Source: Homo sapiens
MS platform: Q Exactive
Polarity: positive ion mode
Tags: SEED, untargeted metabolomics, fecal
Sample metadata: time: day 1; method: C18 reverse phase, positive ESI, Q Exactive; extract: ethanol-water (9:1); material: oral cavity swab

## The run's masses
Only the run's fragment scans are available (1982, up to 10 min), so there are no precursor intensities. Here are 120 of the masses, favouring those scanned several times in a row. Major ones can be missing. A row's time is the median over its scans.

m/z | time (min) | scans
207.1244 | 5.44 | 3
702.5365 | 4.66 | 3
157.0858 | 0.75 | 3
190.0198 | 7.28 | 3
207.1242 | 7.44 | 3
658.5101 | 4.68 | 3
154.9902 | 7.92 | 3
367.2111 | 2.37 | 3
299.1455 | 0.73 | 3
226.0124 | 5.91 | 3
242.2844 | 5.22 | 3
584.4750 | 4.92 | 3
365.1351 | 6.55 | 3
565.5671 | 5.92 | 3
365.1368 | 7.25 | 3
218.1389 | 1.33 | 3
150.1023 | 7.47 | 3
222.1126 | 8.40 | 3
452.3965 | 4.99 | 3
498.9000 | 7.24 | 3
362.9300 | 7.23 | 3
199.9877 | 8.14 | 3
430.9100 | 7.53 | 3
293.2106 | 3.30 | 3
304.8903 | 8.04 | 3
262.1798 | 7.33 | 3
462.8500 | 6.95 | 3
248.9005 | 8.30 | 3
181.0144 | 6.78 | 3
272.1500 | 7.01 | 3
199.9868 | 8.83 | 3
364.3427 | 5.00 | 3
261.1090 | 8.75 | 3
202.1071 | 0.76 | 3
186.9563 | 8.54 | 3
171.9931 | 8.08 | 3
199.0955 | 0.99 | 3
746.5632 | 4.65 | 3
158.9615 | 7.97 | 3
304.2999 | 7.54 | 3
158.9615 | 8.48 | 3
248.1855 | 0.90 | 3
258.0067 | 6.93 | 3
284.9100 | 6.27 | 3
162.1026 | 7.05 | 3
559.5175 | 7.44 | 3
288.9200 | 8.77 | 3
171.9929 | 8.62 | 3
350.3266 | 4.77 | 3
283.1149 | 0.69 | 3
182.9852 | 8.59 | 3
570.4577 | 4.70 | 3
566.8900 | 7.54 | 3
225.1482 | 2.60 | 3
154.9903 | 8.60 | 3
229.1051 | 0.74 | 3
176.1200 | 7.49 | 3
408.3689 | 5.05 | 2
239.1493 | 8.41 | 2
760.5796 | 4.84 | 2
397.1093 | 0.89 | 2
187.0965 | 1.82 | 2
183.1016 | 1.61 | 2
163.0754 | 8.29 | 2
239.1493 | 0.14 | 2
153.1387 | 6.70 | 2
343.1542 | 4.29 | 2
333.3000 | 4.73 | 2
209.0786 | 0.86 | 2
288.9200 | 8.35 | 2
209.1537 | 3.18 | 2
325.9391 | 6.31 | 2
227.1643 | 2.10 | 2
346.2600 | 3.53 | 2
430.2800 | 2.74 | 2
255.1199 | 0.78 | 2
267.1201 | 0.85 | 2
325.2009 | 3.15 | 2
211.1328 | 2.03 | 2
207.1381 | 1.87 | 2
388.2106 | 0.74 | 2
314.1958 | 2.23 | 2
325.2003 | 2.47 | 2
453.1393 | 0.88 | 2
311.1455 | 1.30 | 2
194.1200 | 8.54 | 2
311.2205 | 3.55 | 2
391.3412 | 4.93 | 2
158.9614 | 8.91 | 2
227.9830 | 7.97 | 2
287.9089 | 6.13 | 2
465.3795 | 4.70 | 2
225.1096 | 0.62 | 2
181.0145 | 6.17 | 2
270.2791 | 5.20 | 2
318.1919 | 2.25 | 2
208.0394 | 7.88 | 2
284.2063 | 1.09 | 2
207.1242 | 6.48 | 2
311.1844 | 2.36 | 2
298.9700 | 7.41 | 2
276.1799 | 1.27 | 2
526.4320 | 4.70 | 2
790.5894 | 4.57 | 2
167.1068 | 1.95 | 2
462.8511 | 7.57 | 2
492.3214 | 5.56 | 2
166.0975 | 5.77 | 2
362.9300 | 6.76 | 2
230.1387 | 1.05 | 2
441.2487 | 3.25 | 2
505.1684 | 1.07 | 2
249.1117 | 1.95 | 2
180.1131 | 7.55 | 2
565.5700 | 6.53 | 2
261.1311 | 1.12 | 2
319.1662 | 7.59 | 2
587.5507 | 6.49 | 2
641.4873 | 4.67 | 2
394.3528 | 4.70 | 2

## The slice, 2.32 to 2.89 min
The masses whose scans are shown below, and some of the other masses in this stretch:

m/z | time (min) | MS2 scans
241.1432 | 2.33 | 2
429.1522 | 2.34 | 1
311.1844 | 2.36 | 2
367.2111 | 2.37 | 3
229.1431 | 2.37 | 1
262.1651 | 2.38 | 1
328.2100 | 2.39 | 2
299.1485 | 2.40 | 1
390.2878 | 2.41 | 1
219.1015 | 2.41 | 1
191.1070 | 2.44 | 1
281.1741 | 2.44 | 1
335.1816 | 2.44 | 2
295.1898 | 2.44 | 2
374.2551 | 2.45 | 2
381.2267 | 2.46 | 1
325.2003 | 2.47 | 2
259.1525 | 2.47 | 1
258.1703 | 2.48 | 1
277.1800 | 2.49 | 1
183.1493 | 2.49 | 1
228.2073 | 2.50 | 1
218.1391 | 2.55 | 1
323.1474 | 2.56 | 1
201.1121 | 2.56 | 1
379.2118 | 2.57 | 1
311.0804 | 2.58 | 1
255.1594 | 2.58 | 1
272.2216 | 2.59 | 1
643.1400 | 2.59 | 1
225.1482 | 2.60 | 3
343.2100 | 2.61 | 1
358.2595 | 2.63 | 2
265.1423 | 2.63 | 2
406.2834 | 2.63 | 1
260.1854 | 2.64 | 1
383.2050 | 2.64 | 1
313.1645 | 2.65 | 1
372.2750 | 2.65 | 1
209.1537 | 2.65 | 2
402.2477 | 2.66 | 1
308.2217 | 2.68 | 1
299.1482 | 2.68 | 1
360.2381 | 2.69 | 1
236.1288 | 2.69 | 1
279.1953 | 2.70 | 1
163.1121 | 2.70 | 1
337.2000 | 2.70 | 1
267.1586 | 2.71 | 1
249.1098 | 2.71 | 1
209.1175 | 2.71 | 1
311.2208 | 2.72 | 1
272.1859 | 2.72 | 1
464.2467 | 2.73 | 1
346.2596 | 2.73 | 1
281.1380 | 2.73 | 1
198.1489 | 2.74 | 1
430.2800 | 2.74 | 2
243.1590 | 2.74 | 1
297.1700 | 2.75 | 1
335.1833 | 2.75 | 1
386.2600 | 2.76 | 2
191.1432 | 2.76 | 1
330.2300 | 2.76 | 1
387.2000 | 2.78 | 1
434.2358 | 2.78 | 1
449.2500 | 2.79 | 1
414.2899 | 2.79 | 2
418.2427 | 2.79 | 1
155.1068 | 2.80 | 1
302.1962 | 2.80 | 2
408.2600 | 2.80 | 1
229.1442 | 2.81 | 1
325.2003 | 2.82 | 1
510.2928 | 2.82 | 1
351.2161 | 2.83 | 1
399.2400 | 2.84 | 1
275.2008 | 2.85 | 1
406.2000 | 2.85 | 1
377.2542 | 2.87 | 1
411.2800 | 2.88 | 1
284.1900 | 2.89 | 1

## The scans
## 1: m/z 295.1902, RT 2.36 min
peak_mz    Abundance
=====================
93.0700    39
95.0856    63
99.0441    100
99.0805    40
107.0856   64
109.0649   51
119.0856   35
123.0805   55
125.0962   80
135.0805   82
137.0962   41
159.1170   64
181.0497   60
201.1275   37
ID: Likely formula C17H26O4 ([M+H]+, ion C17H27O4+). (p = 0.82).
Peaks:
  93.0700: C7H9+
  95.0856: C7H11+
  99.0441: C5H7O2+
  99.0805: C6H11O+
  107.0856: C8H11+
  109.0649: C7H9O+
  119.0856: C9H11+
  123.0805: C8H11O+
  125.0962: C8H13O+
  135.0805: C9H11O+
  137.0962: C9H13O+
  159.1170: C12H15+
  181.0497: C9H9O4+
  201.1275: C14H17O+

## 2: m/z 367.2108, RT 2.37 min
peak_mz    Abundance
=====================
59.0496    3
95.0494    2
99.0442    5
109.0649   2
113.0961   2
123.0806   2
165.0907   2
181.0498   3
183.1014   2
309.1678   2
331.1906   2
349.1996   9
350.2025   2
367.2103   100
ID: Ion formula probably C20H31O6+. (p = 0.82).
Peaks:
  59.0496: C3H7O+
  95.0494: C6H7O+
  99.0442: C5H7O2+
  109.0649: C7H9O+
  113.0961: C7H13O+
  123.0806: C8H11O+
  165.0907: C10H13O2+
  181.0498: C9H9O4+
  183.1014: C10H15O3+
  331.1906: C20H27O4+ (loss of 2 H2O)
  349.1996: C20H29O5+ (loss of H2O)
  367.2103: C20H31O6+ (precursor)

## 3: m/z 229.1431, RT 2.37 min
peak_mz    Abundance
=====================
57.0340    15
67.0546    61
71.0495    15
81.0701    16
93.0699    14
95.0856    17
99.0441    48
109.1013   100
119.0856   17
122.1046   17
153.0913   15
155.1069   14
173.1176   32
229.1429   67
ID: Likely formula C12H20O4 ([M+H]+, ion C12H21O4+). (p = 0.91).
Peaks:
  57.0340: C3H5O+
  67.0546: C5H7+
  71.0495: C4H7O+
  81.0701: C6H9+
  93.0699: C7H9+
  95.0856: C7H11+
  99.0441: C5H7O2+
  109.1013: C8H13+
  119.0856: C9H11+
  153.0913: C9H13O2+ (loss of C3H8O2)
  155.1069: C9H15O2+ (loss of C3H6O2)
  173.1176: C9H17O3+ (loss of C3H4O)
  229.1429: C12H21O4+ (precursor)

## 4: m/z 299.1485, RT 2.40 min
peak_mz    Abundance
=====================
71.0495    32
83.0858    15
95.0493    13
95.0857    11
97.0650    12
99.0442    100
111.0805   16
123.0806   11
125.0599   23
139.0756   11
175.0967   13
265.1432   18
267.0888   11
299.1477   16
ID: Likely formula C15H22O6 ([M+H]+, ion C15H23O6+). (p = 0.73).
Peaks:
  71.0495: C4H7O+
  83.0858: C6H11+
  95.0493: C6H7O+
  95.0857: C7H11+
  97.0650: C6H9O+
  99.0442: C5H7O2+
  111.0805: C7H11O+
  123.0806: C8H11O+
  125.0599: C7H9O2+
  139.0756: C8H11O2+
  175.0967: C8H15O4+
  299.1477: C15H23O6+ (precursor)

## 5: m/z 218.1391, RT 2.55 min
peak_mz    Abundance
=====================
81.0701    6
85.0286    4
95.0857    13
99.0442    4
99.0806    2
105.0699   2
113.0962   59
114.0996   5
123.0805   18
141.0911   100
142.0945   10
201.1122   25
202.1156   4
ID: Likely formula C10H16O4 ([M+NH4]+, ion C10H20NO4+). (p = 0.99).
Peaks:
  81.0701: C6H9+
  85.0286: C4H5O2+
  95.0857: C7H11+
  113.0962: C7H13O+
  123.0805: C8H11O+
  141.0911: C8H13O2+ (loss of C2H7NO2)
  201.1122: C10H17O4+ (loss of NH3)

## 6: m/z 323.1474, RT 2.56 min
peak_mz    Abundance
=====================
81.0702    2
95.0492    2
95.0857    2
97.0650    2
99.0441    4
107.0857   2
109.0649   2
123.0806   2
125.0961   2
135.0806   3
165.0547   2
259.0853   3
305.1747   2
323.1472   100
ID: Composition C15H24NaO6+; not identified further. Another ion of the same compound would help confirm this. (p = 0.92).
Peaks:
  81.0702: C6H9+
  95.0492: C6H7O+
  95.0857: C7H11+
  97.0650: C6H9O+
  99.0441: C5H7O2+
  107.0857: C8H11+
  109.0649: C7H9O+
  123.0806: C8H11O+
  125.0961: C8H13O+
  135.0806: C9H11O+
  165.0547: C9H9O3+
  323.1472: C15H24NaO6+ (precursor)

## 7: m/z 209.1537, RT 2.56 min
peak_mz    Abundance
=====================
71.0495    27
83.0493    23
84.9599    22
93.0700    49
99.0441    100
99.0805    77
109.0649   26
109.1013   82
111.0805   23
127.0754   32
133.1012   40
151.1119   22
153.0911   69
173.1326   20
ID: Composition C13H21O2+; not identified further. (p = 1.00).
Peaks:
  71.0495: C4H7O+
  83.0493: C5H7O+
  93.0700: C7H9+
  99.0441: C5H7O2+
  99.0805: C6H11O+
  109.0649: C7H9O+
  109.1013: C8H13+
  111.0805: C7H11O+ (loss of C6H10O)
  127.0754: C7H11O2+ (loss of C6H10)
  133.1012: C10H13+ (loss of C3H8O2)
  151.1119: C10H15O+ (loss of C3H6O)
  153.0911: C9H13O2+ (loss of C4H8)
  173.1326: C13H17+ (loss of 2 H2O)

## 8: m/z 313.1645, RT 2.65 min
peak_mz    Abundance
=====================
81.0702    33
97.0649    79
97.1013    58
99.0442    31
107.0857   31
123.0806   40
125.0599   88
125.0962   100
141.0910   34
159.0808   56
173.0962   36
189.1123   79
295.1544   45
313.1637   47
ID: Ion formula probably C16H25O6+. (p = 0.56).
Peaks:
  81.0702: C6H9+
  97.0649: C6H9O+
  97.1013: C7H13+
  99.0442: C5H7O2+
  107.0857: C8H11+
  123.0806: C8H11O+
  125.0599: C7H9O2+
  125.0962: C8H13O+
  141.0910: C8H13O2+
  159.0808: C11H11O+
  189.1123: C9H17O4+
  295.1544: C16H23O5+ (loss of H2O)
  313.1637: C16H25O6+ (precursor)

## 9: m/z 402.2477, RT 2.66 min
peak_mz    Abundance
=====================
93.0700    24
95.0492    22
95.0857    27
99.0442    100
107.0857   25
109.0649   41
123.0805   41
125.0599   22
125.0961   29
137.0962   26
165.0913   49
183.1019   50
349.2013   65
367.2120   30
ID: Likely formula C20H32O7 ([M+NH4]+, ion C20H36NO7+). (p = 0.98).
Peaks:
  93.0700: C7H9+
  95.0492: C6H7O+
  95.0857: C7H11+
  99.0442: C5H7O2+
  107.0857: C8H11+
  109.0649: C7H9O+
  123.0805: C8H11O+
  125.0599: C7H9O2+
  125.0961: C8H13O+
  137.0962: C9H13O+
  165.0913: C10H13O2+
  183.1019: C10H15O3+
  349.2013: C20H29O5+ (loss of 2 H2O + NH3)
  367.2120: C20H31O6+ (loss of H2O + NH3)

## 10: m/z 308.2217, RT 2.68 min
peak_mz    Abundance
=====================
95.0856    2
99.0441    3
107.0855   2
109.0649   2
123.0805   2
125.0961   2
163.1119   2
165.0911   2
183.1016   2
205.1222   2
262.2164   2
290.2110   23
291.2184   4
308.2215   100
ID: Composition C18H30NO3+; not identified further. (p = 1.00).
Peaks:
  95.0856: C7H11+
  99.0441: C5H7O2+
  107.0855: C8H11+
  109.0649: C7H9O+
  123.0805: C8H11O+
  125.0961: C8H13O+
  163.1119: C11H15O+
  165.0911: C10H13O2+
  183.1016: C10H15O3+
  205.1222: C13H17O2+
  262.2164: C17H28NO+ (loss of CH2O2)
  290.2110: C18H28NO2+ (loss of H2O)
  291.2184: C18H29NO2+•
  308.2215: C18H30NO3+ (precursor)

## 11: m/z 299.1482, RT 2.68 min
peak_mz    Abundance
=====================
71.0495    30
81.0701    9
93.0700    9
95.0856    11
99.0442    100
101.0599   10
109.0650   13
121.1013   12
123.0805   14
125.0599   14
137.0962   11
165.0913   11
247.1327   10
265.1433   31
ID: Ion formula probably C15H23O6+. Another ion of the same compound would help confirm this. (p = 0.89).
Peaks:
  71.0495: C4H7O+
  81.0701: C6H9+
  93.0700: C7H9+
  95.0856: C7H11+
  99.0442: C5H7O2+
  101.0599: C5H9O2+
  109.0650: C7H9O+
  121.1013: C9H13+
  123.0805: C8H11O+
  125.0599: C7H9O2+
  137.0962: C9H13O+
  165.0913: C10H13O2+

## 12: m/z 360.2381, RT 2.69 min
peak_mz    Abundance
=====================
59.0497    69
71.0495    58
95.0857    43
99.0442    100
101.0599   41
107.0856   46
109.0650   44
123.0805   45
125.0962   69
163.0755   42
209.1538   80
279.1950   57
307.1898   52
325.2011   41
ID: Likely formula C18H30O6 ([M+NH4]+, ion C18H34NO6+). (p = 0.99).
Peaks:
  59.0497: C3H7O+
  71.0495: C4H7O+
  95.0857: C7H11+
  99.0442: C5H7O2+
  101.0599: C5H9O2+
  107.0856: C8H11+
  109.0650: C7H9O+
  123.0805: C8H11O+
  125.0962: C8H13O+
  163.0755: C10H11O2+
  209.1538: C13H21O2+
  279.1950: C17H27O3+
  307.1898: C18H27O4+ (loss of 2 H2O + NH3)
  325.2011: C18H29O5+ (loss of H2O + NH3)

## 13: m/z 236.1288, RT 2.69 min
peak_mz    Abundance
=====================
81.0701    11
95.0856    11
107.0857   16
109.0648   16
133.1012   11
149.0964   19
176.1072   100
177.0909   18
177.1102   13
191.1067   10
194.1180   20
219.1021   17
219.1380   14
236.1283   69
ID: Composition C13H18NO3+; not identified further. (p = 0.99).
Peaks:
  81.0701: C6H9+
  95.0856: C7H11+
  107.0857: C8H11+
  109.0648: C7H9O+
  133.1012: C10H13+
  149.0964: C10H13O+ (loss of C3H5NO2)
  176.1072: C11H14NO+ (loss of C2H4O2)
  177.0909: C11H13O2+ (loss of C2H5NO)
  191.1067: C12H15O2+ (loss of CH3NO)
  194.1180: C11H16NO2+ (loss of C2H2O)
  219.1021: C13H15O3+ (loss of NH3)
  236.1283: C13H18NO3+ (precursor)

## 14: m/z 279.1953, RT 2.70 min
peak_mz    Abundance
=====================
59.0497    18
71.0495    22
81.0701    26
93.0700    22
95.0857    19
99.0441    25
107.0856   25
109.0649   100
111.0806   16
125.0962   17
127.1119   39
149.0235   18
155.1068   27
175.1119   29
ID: Composition C17H27O3+; not identified further. (p = 0.99).
Peaks:
  59.0497: C3H7O+
  71.0495: C4H7O+
  81.0701: C6H9+
  93.0700: C7H9+
  95.0857: C7H11+
  99.0441: C5H7O2+
  107.0856: C8H11+
  109.0649: C7H9O+
  111.0806: C7H11O+
  125.0962: C8H13O+
  127.1119: C8H15O+
  155.1068: C9H15O2+
  175.1119: C12H15O+

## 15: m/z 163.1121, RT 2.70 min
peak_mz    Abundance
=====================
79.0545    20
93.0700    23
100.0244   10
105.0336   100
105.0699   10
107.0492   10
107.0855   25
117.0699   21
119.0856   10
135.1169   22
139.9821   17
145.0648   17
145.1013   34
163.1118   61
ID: Composition C11H15O+; not identified further. (p = 1.00).
Peaks:
  79.0545: C6H7+ (loss of C5H8O)
  93.0700: C7H9+ (loss of C4H6O)
  105.0336: C7H5O+ (loss of C4H10)
  105.0699: C8H9+ (loss of C3H6O)
  107.0492: C7H7O+ (loss of C4H8)
  107.0855: C8H11+ (loss of C3H4O)
  117.0699: C9H9+ (loss of C2H6O)
  119.0856: C9H11+ (loss of C2H4O)
  135.1169: C10H15+ (loss of CO)
  145.1013: C11H13+ (loss of H2O)
  163.1118: C11H15O+ (precursor)

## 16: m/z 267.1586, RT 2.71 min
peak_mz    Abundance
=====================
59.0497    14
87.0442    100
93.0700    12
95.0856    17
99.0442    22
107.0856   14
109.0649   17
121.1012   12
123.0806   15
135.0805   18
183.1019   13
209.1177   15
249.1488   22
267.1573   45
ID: Composition C15H23O4+; not identified further. (p = 0.94).
Peaks:
  59.0497: C3H7O+
  87.0442: C4H7O2+
  93.0700: C7H9+
  95.0856: C7H11+
  99.0442: C5H7O2+
  107.0856: C8H11+
  109.0649: C7H9O+
  121.1012: C9H13+
  123.0806: C8H11O+
  135.0805: C9H11O+
  183.1019: C10H15O3+ (loss of C5H8O)
  209.1177: C12H17O3+ (loss of C3H6O)
  249.1488: C15H21O3+ (loss of H2O)
  267.1573: C15H23O4+ (precursor)

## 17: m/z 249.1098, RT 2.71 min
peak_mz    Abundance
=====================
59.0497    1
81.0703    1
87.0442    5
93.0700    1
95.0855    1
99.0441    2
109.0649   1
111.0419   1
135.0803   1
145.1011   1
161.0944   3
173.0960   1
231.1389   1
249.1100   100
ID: Likely formula C12H18O4 ([M+Na]+, ion C12H18NaO4+). (p = 0.93).
Peaks:
  59.0497: C3H7O+
  81.0703: C6H9+
  87.0442: C4H7O2+
  93.0700: C7H9+
  95.0855: C7H11+
  99.0441: C5H7O2+
  109.0649: C7H9O+
  111.0419: C4H8NaO2+
  135.0803: C9H11O+
  145.1011: C11H13+
  161.0944: C9H14NaO+ (loss of C3H4O3)
  173.0960: C12H13O+
  249.1100: C12H18NaO4+ (precursor)

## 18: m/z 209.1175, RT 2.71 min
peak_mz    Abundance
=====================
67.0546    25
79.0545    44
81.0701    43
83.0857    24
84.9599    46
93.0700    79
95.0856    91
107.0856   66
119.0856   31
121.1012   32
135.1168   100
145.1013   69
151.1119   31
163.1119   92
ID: Composition C12H17O3+; not identified further. (p = 1.00).
Peaks:
  67.0546: C5H7+
  79.0545: C6H7+
  81.0701: C6H9+
  83.0857: C6H11+
  93.0700: C7H9+
  95.0856: C7H11+
  107.0856: C8H11+
  119.0856: C9H11+ (loss of C3H6O3)
  121.1012: C9H13+ (loss of C3H4O3)
  135.1168: C10H15+ (loss of C2H2O3)
  145.1013: C11H13+ (loss of CH2O2 + H2O)
  151.1119: C10H15O+ (loss of C2H2O2)
  163.1119: C11H15O+ (loss of CH2O2)

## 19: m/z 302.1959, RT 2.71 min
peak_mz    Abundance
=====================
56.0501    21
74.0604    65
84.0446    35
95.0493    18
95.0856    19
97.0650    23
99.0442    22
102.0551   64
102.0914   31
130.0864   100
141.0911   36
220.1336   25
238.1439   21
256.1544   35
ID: Composition C15H28NO5+; not identified further. (p = 0.99).
Peaks:
  56.0501: C3H6N+
  74.0604: C3H8NO+
  84.0446: C4H6NO+
  95.0493: C6H7O+
  95.0856: C7H11+
  97.0650: C6H9O+
  99.0442: C5H7O2+
  102.0551: C4H8NO2+
  102.0914: C5H12NO+
  130.0864: C6H12NO2+
  141.0911: C8H13O2+
  220.1336: C13H18NO2+
  238.1439: C13H20NO3+
  256.1544: C13H22NO4+ (loss of C2H6O)

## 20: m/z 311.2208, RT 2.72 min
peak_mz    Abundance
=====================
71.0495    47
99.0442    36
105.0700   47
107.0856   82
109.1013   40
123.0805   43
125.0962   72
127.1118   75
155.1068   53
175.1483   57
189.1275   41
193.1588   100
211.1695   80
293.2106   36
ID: Composition C18H31O4+; not identified further. (p = 1.00).
Peaks:
  71.0495: C4H7O+
  99.0442: C5H7O2+
  105.0700: C8H9+
  107.0856: C8H11+
  109.1013: C8H13+
  123.0805: C8H11O+
  125.0962: C8H13O+
  127.1118: C8H15O+
  155.1068: C9H15O2+
  175.1483: C13H19+
  193.1588: C13H21O+
  211.1695: C13H23O2+
  293.2106: C18H29O3+ (loss of H2O)

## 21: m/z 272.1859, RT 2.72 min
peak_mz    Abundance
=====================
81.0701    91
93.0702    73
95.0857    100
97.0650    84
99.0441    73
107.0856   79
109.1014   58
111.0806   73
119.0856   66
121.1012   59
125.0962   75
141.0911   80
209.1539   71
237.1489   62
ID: Composition C14H26NO4+; not identified further. (p = 0.99).
Peaks:
  81.0701: C6H9+
  93.0702: C7H9+
  95.0857: C7H11+
  97.0650: C6H9O+
  99.0441: C5H7O2+
  107.0856: C8H11+
  109.1014: C8H13+
  111.0806: C7H11O+
  119.0856: C9H11+
  121.1012: C9H13+
  125.0962: C8H13O+
  141.0911: C8H13O2+
  209.1539: C13H21O2+ (loss of CH5NO2)
  237.1489: C14H21O3+ (loss of H2O + NH3)

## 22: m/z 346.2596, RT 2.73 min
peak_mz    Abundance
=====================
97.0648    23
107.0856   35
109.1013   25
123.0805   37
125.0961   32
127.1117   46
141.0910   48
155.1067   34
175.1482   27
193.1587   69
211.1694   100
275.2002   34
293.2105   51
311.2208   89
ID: Likely formula C18H32O5 ([M+NH4]+, ion C18H36NO5+). (p = 0.92).
Peaks:
  97.0648: C6H9O+
  107.0856: C8H11+
  109.1013: C8H13+
  123.0805: C8H11O+
  125.0961: C8H13O+
  127.1117: C8H15O+
  141.0910: C8H13O2+
  155.1067: C9H15O2+
  175.1482: C13H19+
  211.1694: C13H23O2+
  275.2002: C18H27O2+
  293.2105: C18H29O3+ (loss of 2 H2O + NH3)
  311.2208: C18H31O4+ (loss of H2O + NH3)

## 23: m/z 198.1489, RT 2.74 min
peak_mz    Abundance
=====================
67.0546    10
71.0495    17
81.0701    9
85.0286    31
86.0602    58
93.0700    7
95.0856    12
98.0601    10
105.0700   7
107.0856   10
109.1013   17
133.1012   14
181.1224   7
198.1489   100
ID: Ion formula probably C11H20NO2+. (p = 0.81).
Peaks:
  67.0546: C5H7+
  71.0495: C4H7O+
  81.0701: C6H9+
  85.0286: C4H5O2+
  86.0602: C4H8NO+
  93.0700: C7H9+
  95.0856: C7H11+
  98.0601: C5H8NO+
  105.0700: C8H9+
  107.0856: C8H11+ (loss of C3H9NO2)
  109.1013: C8H13+ (loss of C3H7NO2)
  133.1012: C10H13+
  181.1224: C11H17O2+ (loss of NH3)
  198.1489: C11H20NO2+ (precursor)

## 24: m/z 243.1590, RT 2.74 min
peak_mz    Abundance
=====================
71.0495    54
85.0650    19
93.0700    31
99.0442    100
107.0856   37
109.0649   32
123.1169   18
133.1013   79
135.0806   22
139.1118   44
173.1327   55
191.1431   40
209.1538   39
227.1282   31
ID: Likely formula C13H22O4 ([M+H]+, ion C13H23O4+). (p = 0.90).
Peaks:
  71.0495: C4H7O+
  85.0650: C5H9O+
  93.0700: C7H9+
  99.0442: C5H7O2+
  107.0856: C8H11+
  109.0649: C7H9O+
  123.1169: C9H15+
  133.1013: C10H13+
  139.1118: C9H15O+
  227.1282: C12H19O4+ (loss of CH4)

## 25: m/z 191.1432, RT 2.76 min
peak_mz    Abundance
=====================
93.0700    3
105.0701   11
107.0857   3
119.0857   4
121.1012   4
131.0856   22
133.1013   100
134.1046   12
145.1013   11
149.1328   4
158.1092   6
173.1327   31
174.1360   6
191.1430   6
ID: Composition C13H19O+; not identified further. (p = 1.00).
Peaks:
  105.0701: C8H9+ (loss of C5H10O)
  121.1012: C9H13+ (loss of C4H6O)
  131.0856: C10H11+ (loss of C3H8O)
  133.1013: C10H13+ (loss of C3H6O)
  145.1013: C11H13+ (loss of C2H6O)
  149.1328: C11H17+ (loss of C2H2O)
  173.1327: C13H17+ (loss of H2O)
  191.1430: C13H19O+ (precursor)

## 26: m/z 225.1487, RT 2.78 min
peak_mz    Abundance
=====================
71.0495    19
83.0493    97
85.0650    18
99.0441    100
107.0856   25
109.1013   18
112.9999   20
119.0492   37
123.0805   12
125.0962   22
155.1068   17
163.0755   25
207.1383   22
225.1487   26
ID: Composition C13H21O3+; not identified further. (p = 1.00).
Peaks:
  71.0495: C4H7O+
  83.0493: C5H7O+
  85.0650: C5H9O+
  99.0441: C5H7O2+
  107.0856: C8H11+
  109.1013: C8H13+
  119.0492: C8H7O+
  123.0805: C8H11O+
  125.0962: C8H13O+
  155.1068: C9H15O2+ (loss of C4H6O)
  163.0755: C10H11O2+
  207.1383: C13H19O2+ (loss of H2O)
  225.1487: C13H21O3+ (precursor)

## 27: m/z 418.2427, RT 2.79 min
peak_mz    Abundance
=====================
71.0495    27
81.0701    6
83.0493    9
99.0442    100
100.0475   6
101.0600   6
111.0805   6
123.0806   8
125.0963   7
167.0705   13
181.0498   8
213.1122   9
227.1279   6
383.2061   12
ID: Likely formula C20H32O8 ([M+NH4]+, ion C20H36NO8+). (p = 0.93).
Peaks:
  71.0495: C4H7O+
  81.0701: C6H9+
  83.0493: C5H7O+
  99.0442: C5H7O2+
  101.0600: C5H9O2+
  111.0805: C7H11O+
  123.0806: C8H11O+
  125.0963: C8H13O+
  167.0705: C9H11O3+
  181.0498: C9H9O4+
  213.1122: C11H17O4+
  227.1279: C12H19O4+
  383.2061: C20H31O7+ (loss of H2O + NH3)

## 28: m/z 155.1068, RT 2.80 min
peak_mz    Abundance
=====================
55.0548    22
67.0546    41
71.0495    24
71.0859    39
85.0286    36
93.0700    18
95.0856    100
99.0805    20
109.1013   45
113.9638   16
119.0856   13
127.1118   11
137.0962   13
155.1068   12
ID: Composition C9H15O2+; not identified further. (p = 1.00).
Peaks:
  55.0548: C4H7+
  67.0546: C5H7+ (loss of C4H8O2)
  71.0495: C4H7O+ (loss of C5H8O)
  71.0859: C5H11+ (loss of C4H4O2)
  85.0286: C4H5O2+ (loss of C5H10)
  93.0700: C7H9+ (loss of C2H6O2)
  95.0856: C7H11+ (loss of C2H4O2)
  99.0805: C6H11O+ (loss of C3H4O)
  109.1013: C8H13+ (loss of CH2O2)
  119.0856: C9H11+ (loss of 2 H2O)
  127.1118: C8H15O+ (loss of CO)
  137.0962: C9H13O+ (loss of H2O)
  155.1068: C9H15O2+ (precursor)

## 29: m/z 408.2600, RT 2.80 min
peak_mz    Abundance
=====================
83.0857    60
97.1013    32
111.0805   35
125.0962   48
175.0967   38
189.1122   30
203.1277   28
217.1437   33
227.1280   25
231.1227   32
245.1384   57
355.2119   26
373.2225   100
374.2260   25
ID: Likely formula C19H34O8 ([M+NH4]+, ion C19H38NO8+). (p = 0.99).
Peaks:
  83.0857: C6H11+
  97.1013: C7H13+
  111.0805: C7H11O+
  125.0962: C8H13O+
  175.0967: C8H15O4+
  189.1122: C9H17O4+
  203.1277: C10H19O4+
  217.1437: C11H21O4+
  231.1227: C11H19O5+
  245.1384: C12H21O5+
  355.2119: C19H31O6+ (loss of 2 H2O + NH3)
  373.2225: C19H33O7+ (loss of H2O + NH3)

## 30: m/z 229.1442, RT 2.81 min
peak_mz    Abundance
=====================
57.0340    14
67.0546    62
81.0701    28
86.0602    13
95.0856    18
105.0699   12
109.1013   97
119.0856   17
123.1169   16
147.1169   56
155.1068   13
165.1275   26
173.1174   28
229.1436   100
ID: Composition C12H21O4+; not identified further. (p = 1.00).
Peaks:
  57.0340: C3H5O+
  67.0546: C5H7+
  81.0701: C6H9+
  95.0856: C7H11+
  105.0699: C8H9+
  109.1013: C8H13+
  119.0856: C9H11+
  123.1169: C9H15+
  147.1169: C11H15+
  155.1068: C9H15O2+ (loss of C3H6O2)
  165.1275: C11H17O+ (loss of CH2O2 + H2O)
  173.1174: C9H17O3+ (loss of C3H4O)
  229.1436: C12H21O4+ (precursor)

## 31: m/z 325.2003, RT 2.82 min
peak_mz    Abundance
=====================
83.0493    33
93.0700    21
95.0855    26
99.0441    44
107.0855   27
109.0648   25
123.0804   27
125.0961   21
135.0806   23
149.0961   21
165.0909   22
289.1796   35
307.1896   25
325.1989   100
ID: Composition C18H29O5+; not identified further. (p = 1.00).
Peaks:
  83.0493: C5H7O+
  93.0700: C7H9+
  95.0855: C7H11+
  99.0441: C5H7O2+
  107.0855: C8H11+
  109.0648: C7H9O+
  123.0804: C8H11O+
  125.0961: C8H13O+
  135.0806: C9H11O+
  149.0961: C10H13O+
  165.0909: C10H13O2+
  289.1796: C18H25O3+ (loss of 2 H2O)
  307.1896: C18H27O4+ (loss of H2O)
  325.1989: C18H29O5+ (precursor)

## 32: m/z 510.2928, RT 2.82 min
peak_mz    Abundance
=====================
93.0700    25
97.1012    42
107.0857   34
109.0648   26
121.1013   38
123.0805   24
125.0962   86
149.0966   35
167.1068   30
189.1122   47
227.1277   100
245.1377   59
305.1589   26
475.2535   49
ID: Likely formula C23H40O11 ([M+NH4]+, ion C23H44NO11+). (p = 0.99).
Peaks:
  93.0700: C7H9+
  97.1012: C7H13+
  107.0857: C8H11+
  109.0648: C7H9O+
  121.1013: C9H13+
  123.0805: C8H11O+
  125.0962: C8H13O+
  149.0966: C10H13O+
  167.1068: C10H15O2+
  189.1122: C9H17O4+
  227.1277: C12H19O4+
  245.1377: C12H21O5+
  305.1589: C14H25O7+
  475.2535: C23H39O10+ (loss of H2O + NH3)

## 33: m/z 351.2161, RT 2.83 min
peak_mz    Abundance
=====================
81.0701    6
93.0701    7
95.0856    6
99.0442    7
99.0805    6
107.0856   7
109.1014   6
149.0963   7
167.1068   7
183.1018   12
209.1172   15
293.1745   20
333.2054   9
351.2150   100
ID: Composition C20H31O5+; not identified further. (p = 1.00).
Peaks:
  81.0701: C6H9+
  93.0701: C7H9+
  95.0856: C7H11+
  99.0442: C5H7O2+
  99.0805: C6H11O+
  107.0856: C8H11+
  109.1014: C8H13+
  149.0963: C10H13O+
  167.1068: C10H15O2+
  183.1018: C10H15O3+
  209.1172: C12H17O3+
  293.1745: C17H25O4+ (loss of C3H6O)
  333.2054: C20H29O4+ (loss of H2O)
  351.2150: C20H31O5+ (precursor)

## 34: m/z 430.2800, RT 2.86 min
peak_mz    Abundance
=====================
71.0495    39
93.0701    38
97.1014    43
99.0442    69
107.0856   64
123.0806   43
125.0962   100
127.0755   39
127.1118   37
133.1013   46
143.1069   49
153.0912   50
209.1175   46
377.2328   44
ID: Likely formula C22H36O7 ([M+NH4]+, ion C22H40NO7+). (p = 0.99).
Peaks:
  71.0495: C4H7O+
  93.0701: C7H9+
  97.1014: C7H13+
  99.0442: C5H7O2+
  107.0856: C8H11+
  123.0806: C8H11O+
  125.0962: C8H13O+
  127.0755: C7H11O2+
  127.1118: C8H15O+
  133.1013: C10H13+
  143.1069: C8H15O2+
  153.0912: C9H13O2+
  209.1175: C12H17O3+
  377.2328: C22H33O5+ (loss of 2 H2O + NH3)

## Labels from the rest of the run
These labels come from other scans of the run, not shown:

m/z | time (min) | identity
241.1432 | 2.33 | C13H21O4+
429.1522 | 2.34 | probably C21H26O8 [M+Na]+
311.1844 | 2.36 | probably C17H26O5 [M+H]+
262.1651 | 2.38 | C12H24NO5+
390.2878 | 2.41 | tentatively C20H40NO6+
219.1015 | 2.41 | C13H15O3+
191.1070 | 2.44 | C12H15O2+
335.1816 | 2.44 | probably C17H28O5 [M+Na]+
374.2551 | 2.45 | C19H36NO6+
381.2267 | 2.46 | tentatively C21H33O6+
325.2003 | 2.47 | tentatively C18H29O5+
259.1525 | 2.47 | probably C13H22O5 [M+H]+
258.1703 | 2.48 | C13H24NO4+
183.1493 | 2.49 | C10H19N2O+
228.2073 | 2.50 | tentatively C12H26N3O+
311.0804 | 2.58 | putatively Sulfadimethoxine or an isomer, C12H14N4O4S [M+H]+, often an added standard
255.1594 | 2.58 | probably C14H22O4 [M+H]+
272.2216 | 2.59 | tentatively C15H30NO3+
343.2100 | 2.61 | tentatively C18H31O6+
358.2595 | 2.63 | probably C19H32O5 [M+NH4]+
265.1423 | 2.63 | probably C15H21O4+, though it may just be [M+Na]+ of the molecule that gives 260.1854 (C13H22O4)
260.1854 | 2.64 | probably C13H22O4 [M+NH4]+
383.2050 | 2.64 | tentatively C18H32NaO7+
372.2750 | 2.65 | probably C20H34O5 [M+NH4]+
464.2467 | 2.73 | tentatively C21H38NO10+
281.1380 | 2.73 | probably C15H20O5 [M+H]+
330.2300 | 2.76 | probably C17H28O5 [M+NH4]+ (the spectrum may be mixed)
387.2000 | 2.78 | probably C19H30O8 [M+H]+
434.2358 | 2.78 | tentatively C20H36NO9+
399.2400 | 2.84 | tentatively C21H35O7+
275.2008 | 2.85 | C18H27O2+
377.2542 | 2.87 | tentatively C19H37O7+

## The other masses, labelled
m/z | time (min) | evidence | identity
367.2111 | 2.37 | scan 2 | tentatively C20H31O6+
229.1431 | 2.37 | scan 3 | probably C12H20O4 [M+H]+
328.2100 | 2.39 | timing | probably [M+NH4]+ of the molecule that gives 311.1844 (C17H26O5)
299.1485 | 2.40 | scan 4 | probably C15H22O6 [M+H]+
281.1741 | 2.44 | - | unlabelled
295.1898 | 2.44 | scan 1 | probably C17H26O4 [M+H]+
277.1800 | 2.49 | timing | probably [M+H-H2O]+ of the molecule that gives 295.1898 (C17H26O4)
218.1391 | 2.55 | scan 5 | probably C10H16O4 [M+NH4]+
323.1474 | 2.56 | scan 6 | probably C15H24NaO6+
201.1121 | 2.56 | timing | probably [M+H]+ of the molecule that gives 218.1391 (C10H16O4)
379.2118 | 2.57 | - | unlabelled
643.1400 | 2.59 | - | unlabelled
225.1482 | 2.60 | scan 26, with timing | probably [M+H-H2O]+ of the molecule that gives 260.1854 (C13H22O4)
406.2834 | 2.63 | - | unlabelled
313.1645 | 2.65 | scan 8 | tentatively C16H25O6+
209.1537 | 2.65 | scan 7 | C13H21O2+
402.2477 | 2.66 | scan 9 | probably C20H32O7 [M+NH4]+
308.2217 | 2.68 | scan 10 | C18H30NO3+
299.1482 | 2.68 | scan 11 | tentatively C15H23O6+
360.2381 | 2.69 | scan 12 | probably C18H30O6 [M+NH4]+
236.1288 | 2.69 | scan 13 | C13H18NO3+
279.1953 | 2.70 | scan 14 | C17H27O3+
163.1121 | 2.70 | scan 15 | C11H15O+
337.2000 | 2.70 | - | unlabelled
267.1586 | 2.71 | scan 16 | C15H23O4+
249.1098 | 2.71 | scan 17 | probably C12H18O4 [M+Na]+
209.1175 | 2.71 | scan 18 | C12H17O3+
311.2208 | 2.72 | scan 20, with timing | probably [M+H-H2O]+ of the molecule that gives 346.2596 (C18H32O5)
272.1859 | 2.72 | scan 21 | C14H26NO4+
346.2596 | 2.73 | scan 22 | probably C18H32O5 [M+NH4]+
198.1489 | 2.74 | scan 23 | tentatively C11H20NO2+
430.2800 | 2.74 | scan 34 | probably C22H36O7 [M+NH4]+
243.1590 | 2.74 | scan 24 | probably C13H22O4 [M+H]+
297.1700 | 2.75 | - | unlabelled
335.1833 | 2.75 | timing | probably [M+Na]+ of the molecule that gives 330.2300 (C17H28O5)
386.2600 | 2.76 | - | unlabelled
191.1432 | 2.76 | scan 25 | C13H19O+
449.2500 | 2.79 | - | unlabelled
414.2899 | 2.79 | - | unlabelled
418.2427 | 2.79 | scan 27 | probably C20H32O8 [M+NH4]+
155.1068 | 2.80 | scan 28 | C9H15O2+
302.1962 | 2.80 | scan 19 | C15H28NO5+
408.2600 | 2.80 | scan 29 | probably C19H34O8 [M+NH4]+
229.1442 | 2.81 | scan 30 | C12H21O4+
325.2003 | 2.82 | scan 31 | C18H29O5+
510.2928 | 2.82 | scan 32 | probably C23H40O11 [M+NH4]+
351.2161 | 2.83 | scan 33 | C20H31O5+
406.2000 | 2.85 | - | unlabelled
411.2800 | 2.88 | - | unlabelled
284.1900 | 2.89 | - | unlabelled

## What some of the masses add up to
- At 2.36 min, 2 masses probably come from one molecule, C17H26O5: 311.1844 [M+H]+ and 328.2100 [M+NH4]+.
- At 2.44 min, 2 masses probably come from one molecule, C17H26O4: 295.1898 [M+H]+ and 277.1800 [M+H-H2O]+.
- At 2.55 min, 2 masses probably come from one molecule, C10H16O4: 218.1391 [M+NH4]+ and 201.1121 [M+H]+.
- At 2.64 min, 2 masses probably come from one molecule, C13H22O4: 260.1854 [M+NH4]+ and 225.1482 [M+H-H2O]+.
- At 2.73 min, 2 masses probably come from one molecule, C18H32O5: 346.2596 [M+NH4]+ and 311.2208 [M+H-H2O]+.
- At 2.76 min, 2 masses probably come from one molecule, C17H28O5: 330.2300 [M+NH4]+ and 335.1833 [M+Na]+.